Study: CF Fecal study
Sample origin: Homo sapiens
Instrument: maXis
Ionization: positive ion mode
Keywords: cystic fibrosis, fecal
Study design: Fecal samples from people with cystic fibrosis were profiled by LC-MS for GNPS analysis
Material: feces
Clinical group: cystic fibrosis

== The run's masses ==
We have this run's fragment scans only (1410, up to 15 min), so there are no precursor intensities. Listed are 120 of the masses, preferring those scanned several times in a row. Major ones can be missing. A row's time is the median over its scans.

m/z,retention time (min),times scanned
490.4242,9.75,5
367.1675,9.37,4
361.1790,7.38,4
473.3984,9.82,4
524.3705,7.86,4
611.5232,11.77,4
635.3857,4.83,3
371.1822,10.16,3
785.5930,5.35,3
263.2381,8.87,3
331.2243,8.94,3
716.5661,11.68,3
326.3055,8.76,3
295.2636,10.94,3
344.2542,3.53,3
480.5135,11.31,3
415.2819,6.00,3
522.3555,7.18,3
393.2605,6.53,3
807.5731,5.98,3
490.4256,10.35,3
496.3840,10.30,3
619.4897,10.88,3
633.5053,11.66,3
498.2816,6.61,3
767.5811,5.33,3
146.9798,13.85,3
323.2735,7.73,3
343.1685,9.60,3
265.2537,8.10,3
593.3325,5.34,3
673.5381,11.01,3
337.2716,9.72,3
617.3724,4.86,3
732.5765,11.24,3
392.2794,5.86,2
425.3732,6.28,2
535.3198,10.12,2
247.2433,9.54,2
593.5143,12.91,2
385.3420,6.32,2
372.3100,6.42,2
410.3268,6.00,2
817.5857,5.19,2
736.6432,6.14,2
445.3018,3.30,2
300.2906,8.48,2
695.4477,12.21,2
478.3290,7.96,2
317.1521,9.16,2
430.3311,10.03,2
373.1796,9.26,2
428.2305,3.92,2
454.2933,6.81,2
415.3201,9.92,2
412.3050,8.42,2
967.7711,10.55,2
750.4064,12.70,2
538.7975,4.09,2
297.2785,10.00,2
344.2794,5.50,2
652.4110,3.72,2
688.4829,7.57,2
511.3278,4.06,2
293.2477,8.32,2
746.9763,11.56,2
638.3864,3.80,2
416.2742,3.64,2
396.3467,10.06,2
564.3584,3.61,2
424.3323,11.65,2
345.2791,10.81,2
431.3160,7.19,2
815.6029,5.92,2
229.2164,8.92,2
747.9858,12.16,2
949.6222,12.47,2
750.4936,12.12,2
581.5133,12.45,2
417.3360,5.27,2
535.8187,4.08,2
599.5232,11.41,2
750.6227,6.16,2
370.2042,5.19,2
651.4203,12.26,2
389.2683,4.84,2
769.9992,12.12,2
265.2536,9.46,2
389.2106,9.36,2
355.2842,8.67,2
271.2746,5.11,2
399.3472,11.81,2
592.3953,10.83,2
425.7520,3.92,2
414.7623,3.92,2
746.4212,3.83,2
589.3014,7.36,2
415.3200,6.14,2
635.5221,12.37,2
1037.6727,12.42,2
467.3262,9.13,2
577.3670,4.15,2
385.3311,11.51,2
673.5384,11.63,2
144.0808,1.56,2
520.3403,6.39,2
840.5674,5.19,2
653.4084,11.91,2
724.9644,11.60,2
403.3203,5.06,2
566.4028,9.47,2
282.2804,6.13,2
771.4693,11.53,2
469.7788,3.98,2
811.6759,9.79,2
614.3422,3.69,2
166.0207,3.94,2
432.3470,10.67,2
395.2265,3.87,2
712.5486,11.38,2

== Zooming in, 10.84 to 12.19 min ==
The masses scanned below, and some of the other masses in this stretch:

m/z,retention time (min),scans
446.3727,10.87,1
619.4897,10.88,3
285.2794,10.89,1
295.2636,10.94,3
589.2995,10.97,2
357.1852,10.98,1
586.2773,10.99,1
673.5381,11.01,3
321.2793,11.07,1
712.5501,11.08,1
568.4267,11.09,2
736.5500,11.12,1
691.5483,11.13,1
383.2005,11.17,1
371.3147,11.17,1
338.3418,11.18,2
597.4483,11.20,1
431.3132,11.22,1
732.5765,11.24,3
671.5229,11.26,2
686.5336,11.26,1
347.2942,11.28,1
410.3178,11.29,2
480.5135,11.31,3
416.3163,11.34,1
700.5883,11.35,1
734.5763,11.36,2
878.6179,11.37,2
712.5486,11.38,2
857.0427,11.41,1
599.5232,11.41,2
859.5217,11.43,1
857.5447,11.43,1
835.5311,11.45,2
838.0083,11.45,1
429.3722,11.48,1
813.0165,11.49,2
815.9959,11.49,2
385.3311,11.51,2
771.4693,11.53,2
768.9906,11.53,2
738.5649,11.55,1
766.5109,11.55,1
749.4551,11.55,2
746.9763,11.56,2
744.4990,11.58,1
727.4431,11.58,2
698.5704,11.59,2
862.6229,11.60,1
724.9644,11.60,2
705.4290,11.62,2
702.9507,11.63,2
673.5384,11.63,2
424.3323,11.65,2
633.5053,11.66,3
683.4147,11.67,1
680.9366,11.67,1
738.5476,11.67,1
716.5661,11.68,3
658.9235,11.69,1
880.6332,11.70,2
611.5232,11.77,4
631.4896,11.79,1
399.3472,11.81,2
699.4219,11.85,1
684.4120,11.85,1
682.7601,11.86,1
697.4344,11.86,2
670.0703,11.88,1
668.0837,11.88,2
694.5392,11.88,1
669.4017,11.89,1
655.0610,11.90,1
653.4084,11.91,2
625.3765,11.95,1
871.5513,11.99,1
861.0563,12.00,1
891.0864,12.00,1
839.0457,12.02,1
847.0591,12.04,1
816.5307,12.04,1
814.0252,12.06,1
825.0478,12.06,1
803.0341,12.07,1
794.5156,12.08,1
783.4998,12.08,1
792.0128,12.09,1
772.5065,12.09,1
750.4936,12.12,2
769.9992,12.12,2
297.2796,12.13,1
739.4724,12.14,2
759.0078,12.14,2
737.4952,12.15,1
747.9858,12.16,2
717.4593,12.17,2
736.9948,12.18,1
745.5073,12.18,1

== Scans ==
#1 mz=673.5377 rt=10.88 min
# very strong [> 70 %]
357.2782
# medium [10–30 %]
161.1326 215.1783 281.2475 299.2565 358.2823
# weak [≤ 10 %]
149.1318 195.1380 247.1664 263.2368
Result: Likely CCCCCCCCC=CCCCCCCCC(=O)OC1CCC2(C)C(C1)CC(O)C1C2CC(O)C2(C)C(C(C)CCC(=O)O)CCC12 or a close isomer (C42H72O6, [M+H]+). Class: Steroids and steroid derivatives.
Assigned peaks: m/z 357.2782 C24H37O2+; m/z 299.2565 C18H35O3+; m/z 281.2475 C18H33O2+; m/z 263.2368 C18H31O+; m/z 215.1783 C16H23+; m/z 195.1380 C12H19O2+; m/z 161.1326 C12H17+; m/z 149.1318 C11H17+

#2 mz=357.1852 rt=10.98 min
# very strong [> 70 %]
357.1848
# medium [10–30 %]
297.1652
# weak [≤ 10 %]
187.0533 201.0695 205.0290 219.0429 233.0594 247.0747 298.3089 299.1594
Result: Losses from the precursor: C2H4O2 to 297.1652. Formula: undetermined. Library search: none.

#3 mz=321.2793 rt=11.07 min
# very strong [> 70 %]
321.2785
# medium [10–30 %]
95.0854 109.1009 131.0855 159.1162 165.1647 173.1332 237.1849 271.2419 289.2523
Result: C21H37O2+; most likely C21H36O2 as [M+H]+. No structure assigned. Class: Fatty Acyls.
Assigned peaks: m/z 321.2785 C21H37O2+ precursor; m/z 289.2523 C20H33O+ loss of CH4O; m/z 271.2419 C20H31+; m/z 237.1849 C15H25O2+ loss of C6H12; m/z 173.1332 C13H17+; m/z 159.1162 C12H15+; m/z 131.0855 C10H11+; m/z 109.1009 C8H13+; m/z 95.0854 C7H11+

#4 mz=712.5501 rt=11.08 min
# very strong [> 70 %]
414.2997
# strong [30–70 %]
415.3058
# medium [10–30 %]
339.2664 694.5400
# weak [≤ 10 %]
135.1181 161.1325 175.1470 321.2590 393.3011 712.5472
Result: C44H74NO6+; most likely C44H73NO6 as [M+H]+. No structure assigned. Class: Steroids and steroid derivatives.
Chance of each structure for C44H73NO6 [M+H]+: CCCCCC=CCC=CCCCCCCCC(=O)OC1CCC2(C)C(CCC3C2CC(O)C2(C)C(C(C)CCC(=O)NCC(=O)O)CCC32)C1 (0.40); something else (0.60)
Assigned peaks: m/z 712.5472 C44H74NO6+ precursor; m/z 694.5400 C44H72NO5+ loss of H2O; m/z 414.2997 C26H40NO3+; m/z 393.3011 C24H41O4+; m/z 339.2664 C24H35O+; m/z 321.2590 C24H33+; m/z 175.1470 C13H19+; m/z 161.1325 C12H17+

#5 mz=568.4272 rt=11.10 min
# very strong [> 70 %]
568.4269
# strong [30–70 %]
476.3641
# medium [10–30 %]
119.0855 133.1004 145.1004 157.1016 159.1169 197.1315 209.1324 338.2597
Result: Low-mass fragments fit 159.1169 C12H15+, 157.1016 C12H13+, 145.1004 C11H13+, 133.1004 C10H13+, 119.0855 C9H11+. Formula: undetermined. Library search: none.

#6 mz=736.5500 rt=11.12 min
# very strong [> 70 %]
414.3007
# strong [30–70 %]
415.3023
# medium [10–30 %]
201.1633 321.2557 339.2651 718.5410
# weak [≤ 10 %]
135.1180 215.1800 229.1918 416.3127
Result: [M+H]+ of C46H73NO6; a weak lead is CCC=CCC=CCC=CCC=CCCCCCCC(=O)OC1CCC2(C)C(CCC3C2CC(O)C2(C)C(C(C)CCC(=O)NCC(=O)O)CCC32)C1 or something close to it.
Assigned peaks: m/z 718.5410 C46H72NO5+ loss of H2O; m/z 414.3007 C26H40NO3+; m/z 321.2557 C24H33+; m/z 215.1800 C16H23+; m/z 201.1633 C15H21+

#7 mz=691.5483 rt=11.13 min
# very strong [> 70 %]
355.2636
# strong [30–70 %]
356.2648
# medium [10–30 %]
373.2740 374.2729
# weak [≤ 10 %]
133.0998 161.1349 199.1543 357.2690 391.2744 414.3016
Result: C42H75O7+; most likely C42H74O7 as [M+H]+. No structure assigned. This scan alone may not settle the call.
Chance of each structure for C42H74O7 [M+H]+: CCCCCCC(O)CCCCCCCCCCC(=O)OC1CCC2(C)C(C1)CC(O)C1C2CC(O)C2(C)C(C(C)CCC(=O)O)CCC12 (in silico) (0.11); CC(CCC(=O)OCCCCCCCCCCCCCCCCCC(=O)O)C1CCC2C3C(O)CC4CC(O)CCC4(C)C3CC(O)C12C (in silico) (0.05); something else (0.84)
Assigned peaks: m/z 373.2740 C24H37O3+; m/z 355.2636 C24H35O2+

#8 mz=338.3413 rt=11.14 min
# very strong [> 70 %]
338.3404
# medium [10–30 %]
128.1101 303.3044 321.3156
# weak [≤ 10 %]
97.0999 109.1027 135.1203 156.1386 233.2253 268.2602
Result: Probably FA 22:1 amide, C22H43NO, as [M+H]+.

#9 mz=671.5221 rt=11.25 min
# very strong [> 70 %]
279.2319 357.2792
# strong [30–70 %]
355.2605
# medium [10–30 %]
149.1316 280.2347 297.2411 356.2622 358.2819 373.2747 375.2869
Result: C42H71O6+; most likely C42H70O6 as [M+H]+. No structure assigned. Class: Steroids and steroid derivatives. This scan alone may not settle the call.
Assigned peaks: m/z 375.2869 C24H39O3+; m/z 373.2747 C24H37O3+; m/z 357.2792 C24H37O2+; m/z 297.2411 C18H33O3+; m/z 279.2319 C18H31O2+; m/z 149.1316 C11H17+

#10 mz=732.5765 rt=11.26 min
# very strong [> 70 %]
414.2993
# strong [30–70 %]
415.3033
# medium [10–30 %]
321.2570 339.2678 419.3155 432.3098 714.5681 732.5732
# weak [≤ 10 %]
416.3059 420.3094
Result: C44H78NO7+; most likely C44H77NO7 as [M+H]+. No structure assigned.
Chance of each structure for C44H77NO7 [M+H]+: CCCCCCC(O)CCCCCCCCCCC(=O)OC1CCC2(C)C(CCC3C2CC(O)C2(C)C(C(C)CCC(=O)NCC(=O)O)CCC32)C1 (in silico) (0.17); CCCCCCCCCCCCCCCC(O)CC(=O)OC1CCC2(C)C(CCC3C2CC(O)C2(C)C(C(C)CCC(=O)NCC(=O)O)CCC32)C1 (in silico) (0.04); something else (0.79)
Assigned peaks: m/z 732.5732 C44H78NO7+ precursor; m/z 714.5681 C44H76NO6+ loss of H2O; m/z 432.3098 C26H42NO4+; m/z 420.3094 C25H42NO4+; m/z 419.3155 C26H43O4+; m/z 414.2993 C26H40NO3+; m/z 339.2678 C24H35O+; m/z 321.2570 C24H33+

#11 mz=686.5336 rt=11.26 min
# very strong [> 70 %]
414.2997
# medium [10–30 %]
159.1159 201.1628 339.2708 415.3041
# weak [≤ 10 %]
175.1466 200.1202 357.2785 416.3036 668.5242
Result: C42H72NO6+; most likely C42H71NO6 as [M+H]+. No structure assigned. Class: Steroids and steroid derivatives.
Assigned peaks: m/z 668.5242 C42H70NO5+ loss of H2O; m/z 414.2997 C26H40NO3+; m/z 357.2785 C24H37O2+; m/z 201.1628 C15H21+; m/z 159.1159 C12H15+

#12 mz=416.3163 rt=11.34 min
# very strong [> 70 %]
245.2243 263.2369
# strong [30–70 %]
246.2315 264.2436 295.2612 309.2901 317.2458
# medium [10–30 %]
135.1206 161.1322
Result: Tentative composition C26H42NO3+.
Assigned peaks: m/z 317.2458 C21H33O2+ loss of C5H9NO; m/z 295.2612 C19H35O2+; m/z 263.2369 C18H31O+; m/z 161.1322 C12H17+

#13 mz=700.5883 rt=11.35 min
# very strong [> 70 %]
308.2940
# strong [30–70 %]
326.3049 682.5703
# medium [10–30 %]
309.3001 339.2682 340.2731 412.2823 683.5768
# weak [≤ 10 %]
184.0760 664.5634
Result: Tentative composition C44H78NO5+.
Assigned peaks: m/z 664.5634 C44H74NO3+ loss of 2 H2O; m/z 339.2682 C24H35O+; m/z 326.3049 C20H40NO2+; m/z 308.2940 C20H38NO+; m/z 184.0760 C12H10NO+

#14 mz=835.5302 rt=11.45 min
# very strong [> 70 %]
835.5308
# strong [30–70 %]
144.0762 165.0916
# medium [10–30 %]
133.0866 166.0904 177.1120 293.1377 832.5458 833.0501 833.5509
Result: Low-mass fragments fit 165.0916 C10H13O2+, 144.0762 C5H10N3O2+, 133.0866 C6H13O3+. Possible markers: 133.0866 (polyethylene glycol unit). Formula: undetermined. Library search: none.

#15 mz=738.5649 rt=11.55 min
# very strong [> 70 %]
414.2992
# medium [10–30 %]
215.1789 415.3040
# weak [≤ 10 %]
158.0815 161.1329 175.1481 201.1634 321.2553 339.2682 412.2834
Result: C46H76NO6+; most likely C46H75NO6 as [M+H]+. No structure assigned.
Chance of each structure for C46H75NO6 [M+H]+: CCC=CCC=CCC=CCCCCCCCCCC(=O)OC1CCC2(C)C(CCC3C2CC(O)C2(C)C(C(C)CCC(=O)NCC(=O)O)CCC32)C1 (0.50); something else (0.50)
Assigned peaks: m/z 414.2992 C26H40NO3+; m/z 412.2834 C26H38NO3+; m/z 339.2682 C24H35O+; m/z 215.1789 C16H23+; m/z 201.1634 C15H21+; m/z 175.1481 C13H19+; m/z 161.1329 C12H17+; m/z 158.0815 C7H12NO3+

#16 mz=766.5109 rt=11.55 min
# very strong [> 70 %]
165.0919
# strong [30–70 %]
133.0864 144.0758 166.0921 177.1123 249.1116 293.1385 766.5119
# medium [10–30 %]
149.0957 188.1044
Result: Low-mass fragments fit 144.0758 C5H10N3O2+, 133.0864 C6H13O3+. Possible markers: 133.0864 (polyethylene glycol unit). Formula: undetermined. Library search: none.

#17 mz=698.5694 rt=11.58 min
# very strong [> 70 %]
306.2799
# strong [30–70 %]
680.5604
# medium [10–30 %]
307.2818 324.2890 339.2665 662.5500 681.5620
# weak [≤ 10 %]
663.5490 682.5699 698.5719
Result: Losses from the precursor: H2O to 680.5604, 2 H2O to 662.5500. Formula: undetermined. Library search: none.

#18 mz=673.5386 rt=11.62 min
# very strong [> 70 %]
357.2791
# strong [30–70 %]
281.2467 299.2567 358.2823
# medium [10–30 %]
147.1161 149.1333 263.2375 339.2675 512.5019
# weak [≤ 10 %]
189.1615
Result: Likely CCCCCCCCC=CCCCCCCCC(=O)OC1CCC2(C)C(C1)CC(O)C1C2CC(O)C2(C)C(C(C)CCC(=O)O)CCC12 or a close isomer (C42H72O6, [M+H]+). Class: Steroids and steroid derivatives.
Assigned peaks: m/z 357.2791 C24H37O2+; m/z 339.2675 C24H35O+; m/z 299.2567 C18H35O3+; m/z 281.2467 C18H33O2+; m/z 263.2375 C18H31O+; m/z 149.1333 C11H17+; m/z 147.1161 C11H15+

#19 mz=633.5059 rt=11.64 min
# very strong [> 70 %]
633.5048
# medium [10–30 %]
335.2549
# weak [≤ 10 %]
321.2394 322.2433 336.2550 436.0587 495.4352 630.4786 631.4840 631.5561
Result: The ion is C37H70NaO6+. This scan alone may not settle the call.

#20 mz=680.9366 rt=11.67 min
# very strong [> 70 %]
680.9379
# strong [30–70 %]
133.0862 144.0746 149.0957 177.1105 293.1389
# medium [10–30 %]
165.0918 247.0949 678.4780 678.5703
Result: Low-mass fragments fit 165.0918 C10H13O2+, 133.0862 C6H13O3+. Possible markers: 133.0862 (polyethylene glycol unit). Formula: undetermined. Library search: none.

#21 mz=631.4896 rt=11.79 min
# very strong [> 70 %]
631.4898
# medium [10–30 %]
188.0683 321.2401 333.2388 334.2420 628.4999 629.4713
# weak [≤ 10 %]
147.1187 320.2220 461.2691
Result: Tentative composition C39H67O6+. This scan alone may not settle the call.

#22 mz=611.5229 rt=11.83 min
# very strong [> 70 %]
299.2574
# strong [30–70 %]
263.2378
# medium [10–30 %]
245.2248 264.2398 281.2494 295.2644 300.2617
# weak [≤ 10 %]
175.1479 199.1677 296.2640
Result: Formula: undetermined. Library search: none.

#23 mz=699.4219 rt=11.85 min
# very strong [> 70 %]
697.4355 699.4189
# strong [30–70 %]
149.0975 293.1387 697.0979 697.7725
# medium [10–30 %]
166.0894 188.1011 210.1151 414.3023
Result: Formula: undetermined. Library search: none.

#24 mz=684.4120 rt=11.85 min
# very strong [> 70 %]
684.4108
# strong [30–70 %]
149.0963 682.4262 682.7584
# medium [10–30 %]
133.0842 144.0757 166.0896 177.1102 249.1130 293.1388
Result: Low-mass fragments fit 149.0963 C10H13O+, 144.0757 C5H10N3O2+. Formula: undetermined. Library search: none.

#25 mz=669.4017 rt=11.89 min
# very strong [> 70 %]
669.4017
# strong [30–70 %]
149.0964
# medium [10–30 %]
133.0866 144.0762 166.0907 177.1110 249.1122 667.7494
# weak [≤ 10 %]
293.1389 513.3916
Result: Low-mass fragments fit 149.0964 C10H13O+, 144.0762 C5H10N3O2+, 133.0866 C6H13O3+. Possible markers: 133.0866 (polyethylene glycol unit). Formula: undetermined. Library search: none.

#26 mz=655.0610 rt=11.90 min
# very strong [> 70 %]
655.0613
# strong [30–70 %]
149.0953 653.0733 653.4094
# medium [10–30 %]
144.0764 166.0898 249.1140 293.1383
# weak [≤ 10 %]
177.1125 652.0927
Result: Low-mass fragments fit 144.0764 C5H10N3O2+. Formula: undetermined. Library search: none.

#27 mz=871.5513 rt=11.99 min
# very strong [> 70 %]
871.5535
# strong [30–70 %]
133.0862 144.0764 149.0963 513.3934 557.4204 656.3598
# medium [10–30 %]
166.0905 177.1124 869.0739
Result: Low-mass fragments fit 149.0963 C10H13O+, 144.0764 C5H10N3O2+, 133.0862 C6H13O3+. Possible markers: 133.0862 (polyethylene glycol unit). Formula: undetermined. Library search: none.

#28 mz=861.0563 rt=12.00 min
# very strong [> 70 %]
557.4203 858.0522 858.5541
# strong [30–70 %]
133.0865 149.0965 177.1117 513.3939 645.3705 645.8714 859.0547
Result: Low-mass fragments fit 149.0965 C10H13O+, 133.0865 C6H13O3+. Possible markers: 133.0865 (polyethylene glycol unit). Formula: undetermined. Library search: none.

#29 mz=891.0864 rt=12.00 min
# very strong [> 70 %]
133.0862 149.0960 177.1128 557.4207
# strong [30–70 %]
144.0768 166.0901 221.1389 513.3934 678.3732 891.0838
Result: Low-mass fragments fit 133.0862 C6H13O3+. Possible markers: 133.0862 (polyethylene glycol unit). Formula: undetermined. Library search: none.

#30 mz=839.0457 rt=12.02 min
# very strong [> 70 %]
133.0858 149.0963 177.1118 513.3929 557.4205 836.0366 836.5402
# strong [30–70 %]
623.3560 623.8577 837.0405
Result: Low-mass fragments fit 149.0963 C10H13O+. Formula: undetermined. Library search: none.

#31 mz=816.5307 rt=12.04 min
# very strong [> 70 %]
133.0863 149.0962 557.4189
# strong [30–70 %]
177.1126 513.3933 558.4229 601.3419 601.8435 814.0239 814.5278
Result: Low-mass fragments fit 149.0962 C10H13O+, 133.0863 C6H13O3+. Possible markers: 133.0863 (polyethylene glycol unit). Formula: undetermined. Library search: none.

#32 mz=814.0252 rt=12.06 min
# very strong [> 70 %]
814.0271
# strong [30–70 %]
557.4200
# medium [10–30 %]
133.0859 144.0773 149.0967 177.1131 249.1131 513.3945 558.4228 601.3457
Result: Low-mass fragments fit 149.0967 C10H13O+, 133.0859 C6H13O3+. Possible markers: 133.0859 (polyethylene glycol unit). Formula: undetermined. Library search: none.

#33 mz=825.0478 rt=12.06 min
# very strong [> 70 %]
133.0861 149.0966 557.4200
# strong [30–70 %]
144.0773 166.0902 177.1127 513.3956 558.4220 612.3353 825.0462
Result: Low-mass fragments fit 149.0966 C10H13O+, 133.0861 C6H13O3+. Possible markers: 133.0861 (polyethylene glycol unit). Formula: undetermined. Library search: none.

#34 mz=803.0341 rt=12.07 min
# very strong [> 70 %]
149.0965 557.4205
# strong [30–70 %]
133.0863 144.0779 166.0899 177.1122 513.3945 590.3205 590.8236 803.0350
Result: Low-mass fragments fit 149.0965 C10H13O+, 133.0863 C6H13O3+. Possible markers: 133.0863 (polyethylene glycol unit). Formula: undetermined. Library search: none.

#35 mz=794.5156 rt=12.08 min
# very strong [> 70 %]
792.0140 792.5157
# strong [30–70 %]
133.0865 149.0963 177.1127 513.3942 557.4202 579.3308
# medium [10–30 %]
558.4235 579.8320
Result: Low-mass fragments fit 149.0963 C10H13O+, 133.0865 C6H13O3+. Possible markers: 133.0865 (polyethylene glycol unit). Formula: undetermined. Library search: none.

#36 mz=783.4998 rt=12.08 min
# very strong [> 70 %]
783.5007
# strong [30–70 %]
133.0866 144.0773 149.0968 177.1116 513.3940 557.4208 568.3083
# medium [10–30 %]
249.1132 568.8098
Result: Low-mass fragments fit 149.0968 C10H13O+, 133.0866 C6H13O3+. Possible markers: 133.0866 (polyethylene glycol unit). Formula: undetermined. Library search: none.

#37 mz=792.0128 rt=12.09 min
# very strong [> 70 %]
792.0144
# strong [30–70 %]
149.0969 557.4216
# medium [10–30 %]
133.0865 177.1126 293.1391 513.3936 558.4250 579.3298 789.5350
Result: Low-mass fragments fit 149.0969 C10H13O+, 133.0865 C6H13O3+. Possible markers: 133.0865 (polyethylene glycol unit). Formula: undetermined. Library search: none.

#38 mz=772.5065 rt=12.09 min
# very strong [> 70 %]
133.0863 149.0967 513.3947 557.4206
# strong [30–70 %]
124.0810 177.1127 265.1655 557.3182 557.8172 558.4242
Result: Low-mass fragments fit 149.0967 C10H13O+, 133.0863 C6H13O3+. Possible markers: 133.0863 (polyethylene glycol unit). Formula: undetermined. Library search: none.

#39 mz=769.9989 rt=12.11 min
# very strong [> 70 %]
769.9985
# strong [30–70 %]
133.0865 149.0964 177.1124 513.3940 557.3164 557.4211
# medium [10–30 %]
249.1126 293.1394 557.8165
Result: Low-mass fragments fit 149.0964 C10H13O+, 133.0865 C6H13O3+. Possible markers: 133.0865 (polyethylene glycol unit). Formula: undetermined. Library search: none.

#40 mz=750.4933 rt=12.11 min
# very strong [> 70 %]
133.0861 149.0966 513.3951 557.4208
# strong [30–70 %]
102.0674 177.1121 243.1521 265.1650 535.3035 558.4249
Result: Low-mass fragments fit 149.0966 C10H13O+, 133.0861 C6H13O3+. Possible markers: 133.0861 (polyethylene glycol unit). Formula: undetermined. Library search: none.

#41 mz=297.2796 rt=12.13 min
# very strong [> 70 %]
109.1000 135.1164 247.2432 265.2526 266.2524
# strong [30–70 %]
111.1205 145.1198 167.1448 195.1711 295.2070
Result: Probably FA 18:1 methyl ester, C19H36O2, as [M+H]+.

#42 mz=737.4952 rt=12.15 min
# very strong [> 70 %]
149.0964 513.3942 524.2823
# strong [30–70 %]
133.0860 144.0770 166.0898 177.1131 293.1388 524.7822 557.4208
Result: Low-mass fragments fit 149.0964 C10H13O+, 133.0860 C6H13O3+. Possible markers: 133.0860 (polyethylene glycol unit). Formula: undetermined. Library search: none.

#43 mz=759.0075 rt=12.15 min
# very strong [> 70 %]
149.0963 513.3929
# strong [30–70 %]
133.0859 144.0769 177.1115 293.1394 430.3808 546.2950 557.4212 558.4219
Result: Low-mass fragments fit 149.0963 C10H13O+, 133.0859 C6H13O3+. Possible markers: 133.0859 (polyethylene glycol unit). Formula: undetermined. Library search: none.

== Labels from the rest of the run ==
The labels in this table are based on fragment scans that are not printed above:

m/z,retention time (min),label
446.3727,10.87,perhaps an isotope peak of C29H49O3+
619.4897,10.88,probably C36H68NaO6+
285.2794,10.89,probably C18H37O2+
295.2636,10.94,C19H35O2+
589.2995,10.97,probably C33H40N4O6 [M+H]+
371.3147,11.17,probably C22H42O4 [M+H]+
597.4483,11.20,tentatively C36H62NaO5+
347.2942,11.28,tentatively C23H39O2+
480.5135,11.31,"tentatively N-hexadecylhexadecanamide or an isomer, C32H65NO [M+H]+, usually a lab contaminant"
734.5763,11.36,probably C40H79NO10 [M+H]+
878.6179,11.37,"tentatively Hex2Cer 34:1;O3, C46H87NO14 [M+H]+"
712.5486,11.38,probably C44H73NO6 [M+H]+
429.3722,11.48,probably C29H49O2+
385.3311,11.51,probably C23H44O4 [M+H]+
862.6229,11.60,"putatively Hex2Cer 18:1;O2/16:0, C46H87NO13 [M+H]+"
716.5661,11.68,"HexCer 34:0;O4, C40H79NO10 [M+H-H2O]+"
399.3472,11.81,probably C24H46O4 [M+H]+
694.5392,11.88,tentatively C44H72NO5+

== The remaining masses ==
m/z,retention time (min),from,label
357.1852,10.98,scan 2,unknown
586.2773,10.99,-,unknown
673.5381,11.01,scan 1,"likely CCCCCCCCC=CCCCCCCCC(=O)OC1CCC2(C)C(C1)CC(O)C1C2CC(O)C2(C)C(C(C)CCC(=O)O)CCC12 or an isomer, C42H72O6 [M+H]+"
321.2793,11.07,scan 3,probably C21H36O2 [M+H]+
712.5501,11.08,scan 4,probably C44H73NO6 [M+H]+
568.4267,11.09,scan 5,unknown
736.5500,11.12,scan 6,"tentatively CCC=CCC=CCC=CCC=CCCCCCCC(=O)OC1CCC2(C)C(CCC3C2CC(O)C2(C)C(C(C)CCC(=O)NCC(=O)O)CCC32)C1 or an isomer, C46H73NO6 [M+H]+"
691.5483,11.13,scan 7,probably C42H74O7 [M+H]+
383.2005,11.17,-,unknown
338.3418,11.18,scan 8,"likely FA 22:1 amide, C22H43NO [M+H]+, usually a lab contaminant"
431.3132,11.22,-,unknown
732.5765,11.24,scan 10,probably C44H77NO7 [M+H]+
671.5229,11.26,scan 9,probably C42H70O6 [M+H]+
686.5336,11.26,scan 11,probably C42H71NO6 [M+H]+
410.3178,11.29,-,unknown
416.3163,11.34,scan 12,tentatively C26H42NO3+
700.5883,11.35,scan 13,tentatively C44H78NO5+
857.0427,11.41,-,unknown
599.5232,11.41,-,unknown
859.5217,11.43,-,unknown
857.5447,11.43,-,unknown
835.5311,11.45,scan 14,unknown
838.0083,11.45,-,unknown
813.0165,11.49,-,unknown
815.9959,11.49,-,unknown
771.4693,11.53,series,"likely a PEG-type polymer or detergent, one of a series with steps of C2H4O"
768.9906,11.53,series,"likely a PEG-type polymer or detergent, one of a series with steps of C2H4O"
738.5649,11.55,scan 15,probably C46H75NO6 [M+H]+
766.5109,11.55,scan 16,unknown
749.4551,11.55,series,"likely a PEG-type polymer or detergent, one of a series with steps of C2H4O"
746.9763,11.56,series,"likely a PEG-type polymer or detergent, one of a series with steps of C2H4O"
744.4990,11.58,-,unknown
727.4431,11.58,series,"likely a PEG-type polymer or detergent, one of a series with steps of C2H4O"
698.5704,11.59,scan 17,unknown
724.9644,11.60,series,"likely a PEG-type polymer or detergent, one of a series with steps of C2H4O"
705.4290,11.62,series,"likely a PEG-type polymer or detergent, one of a series with steps of C2H4O"
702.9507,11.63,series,"likely a PEG-type polymer or detergent, one of a series with steps of C2H4O"
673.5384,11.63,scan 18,"likely CCCCCCCCC=CCCCCCCCC(=O)OC1CCC2(C)C(C1)CC(O)C1C2CC(O)C2(C)C(C(C)CCC(=O)O)CCC12 or an isomer, C42H72O6 [M+H]+"
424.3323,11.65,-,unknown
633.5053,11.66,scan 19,probably C37H70NaO6+
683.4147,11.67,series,"likely a PEG-type polymer or detergent, one of a series with steps of C2H4O"
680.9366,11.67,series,"likely a PEG-type polymer or detergent, one of a series with steps of C2H4O"
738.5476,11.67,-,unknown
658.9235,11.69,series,"likely a PEG-type polymer or detergent, one of a series with steps of C2H4O"
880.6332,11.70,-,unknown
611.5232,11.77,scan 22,unknown
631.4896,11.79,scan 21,tentatively C39H67O6+
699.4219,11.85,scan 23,unknown
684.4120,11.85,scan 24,unknown
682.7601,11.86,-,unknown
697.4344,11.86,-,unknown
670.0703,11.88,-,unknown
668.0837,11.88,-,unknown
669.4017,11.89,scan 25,unknown
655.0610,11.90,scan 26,unknown
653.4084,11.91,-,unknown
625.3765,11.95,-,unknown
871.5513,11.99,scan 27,unknown
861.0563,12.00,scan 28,unknown
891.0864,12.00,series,"likely a PEG-type polymer or detergent, one of a series with steps of C2H4O"
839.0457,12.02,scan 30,unknown
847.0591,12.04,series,"likely a PEG-type polymer or detergent, one of a series with steps of C2H4O"
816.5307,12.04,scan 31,unknown
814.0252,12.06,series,"likely a PEG-type polymer or detergent, one of a series with steps of C2H4O"
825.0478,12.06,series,"likely a PEG-type polymer or detergent, one of a series with steps of C2H4O"
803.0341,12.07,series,"likely a PEG-type polymer or detergent, one of a series with steps of C2H4O"
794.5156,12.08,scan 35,unknown
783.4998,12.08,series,"likely a PEG-type polymer or detergent, one of a series with steps of C2H4O"
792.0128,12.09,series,"likely a PEG-type polymer or detergent, one of a series with steps of C2H4O"
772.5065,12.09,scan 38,unknown
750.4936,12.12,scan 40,unknown
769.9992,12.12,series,"likely a PEG-type polymer or detergent, one of a series with steps of C2H4O"
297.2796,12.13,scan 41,"likely FA 18:1 methyl ester, C19H36O2 [M+H]+"
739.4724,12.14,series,"likely a PEG-type polymer or detergent, one of a series with steps of C2H4O"
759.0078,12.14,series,"likely a PEG-type polymer or detergent, one of a series with steps of C2H4O"
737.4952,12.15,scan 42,unknown
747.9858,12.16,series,"likely a PEG-type polymer or detergent, one of a series with steps of C2H4O"
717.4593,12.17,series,"likely a PEG-type polymer or detergent, one of a series with steps of C2H4O"
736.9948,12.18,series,"likely a PEG-type polymer or detergent, one of a series with steps of C2H4O"
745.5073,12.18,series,"likely a PEG-type polymer or detergent, one of a series with steps of C2H4O"